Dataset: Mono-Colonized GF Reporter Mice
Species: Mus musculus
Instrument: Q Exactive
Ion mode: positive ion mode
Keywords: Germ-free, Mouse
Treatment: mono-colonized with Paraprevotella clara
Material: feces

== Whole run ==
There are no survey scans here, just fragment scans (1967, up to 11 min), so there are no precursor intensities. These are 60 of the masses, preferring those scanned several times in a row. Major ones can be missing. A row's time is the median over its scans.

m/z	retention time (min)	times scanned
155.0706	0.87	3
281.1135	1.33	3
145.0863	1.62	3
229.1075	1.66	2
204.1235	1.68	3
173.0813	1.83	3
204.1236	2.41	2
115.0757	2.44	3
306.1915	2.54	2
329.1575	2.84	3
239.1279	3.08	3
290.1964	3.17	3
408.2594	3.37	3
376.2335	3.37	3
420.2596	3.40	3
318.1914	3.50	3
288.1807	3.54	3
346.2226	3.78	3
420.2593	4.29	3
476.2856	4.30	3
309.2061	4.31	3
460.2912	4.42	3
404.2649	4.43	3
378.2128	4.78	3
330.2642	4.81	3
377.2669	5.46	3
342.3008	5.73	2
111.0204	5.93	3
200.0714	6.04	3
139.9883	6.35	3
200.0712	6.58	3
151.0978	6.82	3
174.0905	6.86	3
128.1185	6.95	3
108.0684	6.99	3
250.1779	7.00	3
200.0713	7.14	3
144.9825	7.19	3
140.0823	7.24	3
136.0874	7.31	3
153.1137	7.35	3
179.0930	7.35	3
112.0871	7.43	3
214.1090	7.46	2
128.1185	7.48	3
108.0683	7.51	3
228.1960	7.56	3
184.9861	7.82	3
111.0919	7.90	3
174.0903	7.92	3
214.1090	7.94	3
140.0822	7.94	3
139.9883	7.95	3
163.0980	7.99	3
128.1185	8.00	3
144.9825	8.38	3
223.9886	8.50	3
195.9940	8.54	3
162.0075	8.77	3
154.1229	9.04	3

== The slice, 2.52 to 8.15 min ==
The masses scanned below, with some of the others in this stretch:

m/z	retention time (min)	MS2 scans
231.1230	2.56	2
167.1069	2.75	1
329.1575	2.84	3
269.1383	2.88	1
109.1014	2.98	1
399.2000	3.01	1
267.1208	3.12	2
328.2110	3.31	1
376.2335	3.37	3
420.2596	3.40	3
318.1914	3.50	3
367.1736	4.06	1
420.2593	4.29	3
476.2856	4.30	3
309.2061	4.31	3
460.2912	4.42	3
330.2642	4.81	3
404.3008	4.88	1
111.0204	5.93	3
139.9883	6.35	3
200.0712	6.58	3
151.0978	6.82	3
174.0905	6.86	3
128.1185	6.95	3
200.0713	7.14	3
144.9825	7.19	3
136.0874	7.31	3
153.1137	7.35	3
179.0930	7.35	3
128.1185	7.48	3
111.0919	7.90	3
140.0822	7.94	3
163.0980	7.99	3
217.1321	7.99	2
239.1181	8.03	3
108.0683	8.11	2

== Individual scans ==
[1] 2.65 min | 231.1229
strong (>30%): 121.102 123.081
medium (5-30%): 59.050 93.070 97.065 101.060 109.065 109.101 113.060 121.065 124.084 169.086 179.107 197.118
Ion formula probably C11H19O5+. Estimated probability 0.62.
Peak formulas, by exact mass: 59.050 = C3H7O+ loss of C8H12O4; 93.070 = C7H9+ loss of C4H10O5; 97.065 = C6H9O+ loss of C5H10O4; 101.060 = C5H9O2+ loss of C6H10O3; 109.065 = C7H9O+ loss of C4H10O4; 109.101 = C8H13+ loss of C3H6O5; 113.060 = C6H9O2+ loss of C5H10O3; 121.065 = C8H9O+; 169.086 = C9H13O3+ loss of C2H6O2

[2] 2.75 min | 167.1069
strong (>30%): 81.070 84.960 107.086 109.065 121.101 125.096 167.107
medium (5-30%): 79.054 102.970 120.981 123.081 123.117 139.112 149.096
The ion is C10H15O2+. Estimated probability 0.99.
Peak formulas, by exact mass: 79.054 = C6H7+ loss of C4H8O2; 81.070 = C6H9+ loss of C4H6O2; 107.086 = C8H11+ loss of C2H4O2; 109.065 = C7H9O+ loss of C3H6O; 123.117 = C9H15+ loss of CO2; 125.096 = C8H13O+ loss of C2H2O; 139.112 = C9H15O+ loss of CO; 149.096 = C10H13O+ loss of H2O; 167.107 = C10H15O2+ precursor

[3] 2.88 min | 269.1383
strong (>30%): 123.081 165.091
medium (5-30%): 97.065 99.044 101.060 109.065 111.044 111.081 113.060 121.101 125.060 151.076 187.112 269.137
The ion is C14H21O5+. Estimated probability 0.99.
Peak formulas, by exact mass: 97.065 = C6H9O+ loss of C8H12O4; 99.044 = C5H7O2+ loss of C9H14O3; 101.060 = C5H9O2+ loss of C9H12O3; 109.065 = C7H9O+ loss of C7H12O4; 111.044 = C6H7O2+ loss of C8H14O3; 111.081 = C7H11O+ loss of C7H10O4; 113.060 = C6H9O2+ loss of C8H12O3; 125.060 = C7H9O2+ loss of C7H12O3; 151.076 = C9H11O2+ loss of C5H10O3; 165.091 = C10H13O2+ loss of C4H8O3; 187.112 = C13H15O+; 269.137 = C14H21O5+ precursor

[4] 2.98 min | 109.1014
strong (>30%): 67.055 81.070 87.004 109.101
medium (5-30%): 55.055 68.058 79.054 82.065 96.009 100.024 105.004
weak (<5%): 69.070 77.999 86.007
The ion is C8H13+. Estimated probability 1.00.
Peak formulas, by exact mass: 55.055 = C4H7+ loss of C4H6; 67.055 = C5H7+ loss of C3H6; 69.070 = C5H9+ loss of C3H4; 79.054 = C6H7+ loss of C2H6; 81.070 = C6H9+ loss of C2H4; 109.101 = C8H13+ precursor

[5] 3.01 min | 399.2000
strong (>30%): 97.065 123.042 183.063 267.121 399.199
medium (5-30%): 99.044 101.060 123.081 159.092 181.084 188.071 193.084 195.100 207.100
Ion C18H32NaO8+, likely [M+Na]+ of C18H32O8; structure open. Estimated probability 0.93.
Peak formulas, by exact mass: 97.065 = C6H9O+; 99.044 = C5H7O2+; 101.060 = C5H9O2+; 123.042 = C5H8NaO2+; 181.084 = C8H14NaO3+; 183.063 = C7H12NaO4+; 193.084 = C9H14NaO3+; 195.100 = C9H16NaO3+; 207.100 = C10H16NaO3+ loss of C8H16O5; 267.121 = C12H20NaO5+ loss of C6H12O3; 399.199 = C18H32NaO8+ precursor

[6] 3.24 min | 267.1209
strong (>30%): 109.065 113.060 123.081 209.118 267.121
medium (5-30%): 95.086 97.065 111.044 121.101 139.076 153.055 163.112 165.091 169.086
The ion is C12H20NaO5+. This ion alone may not settle the call. Estimated probability 0.94.
Peak formulas, by exact mass: 95.086 = C7H11+ loss of C5H9NaO5; 97.065 = C6H9O+ loss of C6H11NaO4; 109.065 = C7H9O+ loss of C5H11NaO4; 111.044 = C6H7O2+ loss of C6H13NaO3; 113.060 = C6H9O2+ loss of C6H11NaO3; 139.076 = C8H11O2+ loss of C4H9NaO3; 153.055 = C8H9O3+; 163.112 = C11H15O+; 165.091 = C10H13O2+; 169.086 = C9H13O3+ loss of C3H7NaO2; 209.118 = C12H17O3+; 267.121 = C12H20NaO5+ precursor

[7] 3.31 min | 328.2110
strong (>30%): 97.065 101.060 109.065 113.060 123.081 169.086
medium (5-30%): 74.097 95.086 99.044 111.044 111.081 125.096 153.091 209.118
The ion is C17H30NO5+. Estimated probability 0.91.
Peak formulas, by exact mass: 95.086 = C7H11+; 97.065 = C6H9O+; 99.044 = C5H7O2+; 101.060 = C5H9O2+; 109.065 = C7H9O+; 111.044 = C6H7O2+; 111.081 = C7H11O+; 113.060 = C6H9O2+; 125.096 = C8H13O+; 153.091 = C9H13O2+ loss of C8H17NO3; 169.086 = C9H13O3+ loss of C8H17NO2; 209.118 = C12H17O3+ loss of C5H13NO2

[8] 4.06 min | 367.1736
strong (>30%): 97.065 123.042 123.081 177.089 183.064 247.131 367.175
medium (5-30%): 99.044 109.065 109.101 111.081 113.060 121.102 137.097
Ion formula probably C17H28NaO7+. Estimated probability 0.72.
Peak formulas, by exact mass: 97.065 = C6H9O+; 99.044 = C5H7O2+; 109.065 = C7H9O+; 109.101 = C8H13+; 111.081 = C7H11O+; 113.060 = C6H9O2+; 123.042 = C5H8NaO2+; 137.097 = C9H13O+; 177.089 = C9H14NaO2+ loss of C8H14O5; 183.064 = C7H12NaO4+ loss of C10H16O3; 247.131 = C13H20NaO3+ loss of C4H8O4; 367.175 = C17H28NaO7+ precursor

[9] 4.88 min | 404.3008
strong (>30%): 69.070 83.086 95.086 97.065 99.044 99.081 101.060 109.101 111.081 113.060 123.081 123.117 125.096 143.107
Ion C21H42NO6+, likely [M+NH4]+ of C21H38O6; structure open. Estimated probability 0.89.
Peak formulas, by exact mass: 69.070 = C5H9+; 83.086 = C6H11+; 95.086 = C7H11+; 97.065 = C6H9O+; 99.044 = C5H7O2+; 99.081 = C6H11O+; 101.060 = C5H9O2+; 109.101 = C8H13+; 111.081 = C7H11O+; 113.060 = C6H9O2+; 123.117 = C9H15+; 125.096 = C8H13O+; 143.107 = C8H15O2+

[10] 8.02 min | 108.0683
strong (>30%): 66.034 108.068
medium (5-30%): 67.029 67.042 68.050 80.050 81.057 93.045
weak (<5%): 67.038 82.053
Neutral losses: HCN to 81.057. By mass alone: 93.045 C5H5N2+, 80.050 C5H6N+, 68.050 C4H6N+, 67.029 C3H3N2+, 66.034 C4H4N+.

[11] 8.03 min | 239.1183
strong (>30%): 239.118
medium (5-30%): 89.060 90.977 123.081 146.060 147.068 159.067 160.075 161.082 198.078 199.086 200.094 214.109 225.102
Ion formula probably C15H15N2O+. A better scan would help confirm this.

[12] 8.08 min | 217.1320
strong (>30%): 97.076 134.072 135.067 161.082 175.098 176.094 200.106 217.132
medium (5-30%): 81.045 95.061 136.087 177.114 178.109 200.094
Neutral losses: NH3 to 200.106. By mass alone: 97.076 C5H9N2+, 95.061 C5H7N2+, 81.045 C4H5N2+.

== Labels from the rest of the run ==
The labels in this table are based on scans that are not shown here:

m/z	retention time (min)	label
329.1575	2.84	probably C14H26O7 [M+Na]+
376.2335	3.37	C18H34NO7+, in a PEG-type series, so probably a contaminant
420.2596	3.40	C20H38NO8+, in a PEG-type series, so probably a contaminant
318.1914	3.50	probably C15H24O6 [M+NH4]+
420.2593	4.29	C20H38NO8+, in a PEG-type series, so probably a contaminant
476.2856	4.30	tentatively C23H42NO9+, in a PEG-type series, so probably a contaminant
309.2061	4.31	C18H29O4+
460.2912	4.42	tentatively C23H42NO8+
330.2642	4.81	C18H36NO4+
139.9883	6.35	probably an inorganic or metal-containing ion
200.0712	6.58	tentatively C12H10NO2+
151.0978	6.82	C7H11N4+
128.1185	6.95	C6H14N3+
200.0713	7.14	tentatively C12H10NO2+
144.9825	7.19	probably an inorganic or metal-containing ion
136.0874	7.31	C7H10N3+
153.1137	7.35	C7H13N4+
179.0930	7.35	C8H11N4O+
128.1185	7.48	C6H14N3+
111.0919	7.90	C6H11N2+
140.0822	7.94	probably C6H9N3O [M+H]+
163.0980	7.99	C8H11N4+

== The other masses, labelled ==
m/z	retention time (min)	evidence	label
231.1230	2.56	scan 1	tentatively C11H19O5+
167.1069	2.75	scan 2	C10H15O2+
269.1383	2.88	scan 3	C14H21O5+
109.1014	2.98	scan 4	C8H13+
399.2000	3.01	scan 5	probably C18H32O8 [M+Na]+
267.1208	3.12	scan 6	probably C12H20NaO5+
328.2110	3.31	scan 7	C17H30NO5+
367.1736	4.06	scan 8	tentatively C17H28NaO7+
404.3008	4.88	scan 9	probably C21H38O6 [M+NH4]+
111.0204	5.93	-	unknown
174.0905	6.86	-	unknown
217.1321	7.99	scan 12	unknown
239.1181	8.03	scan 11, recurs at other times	tentatively C15H15N2O+ (perhaps background, or a peak's tail)
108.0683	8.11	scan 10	unknown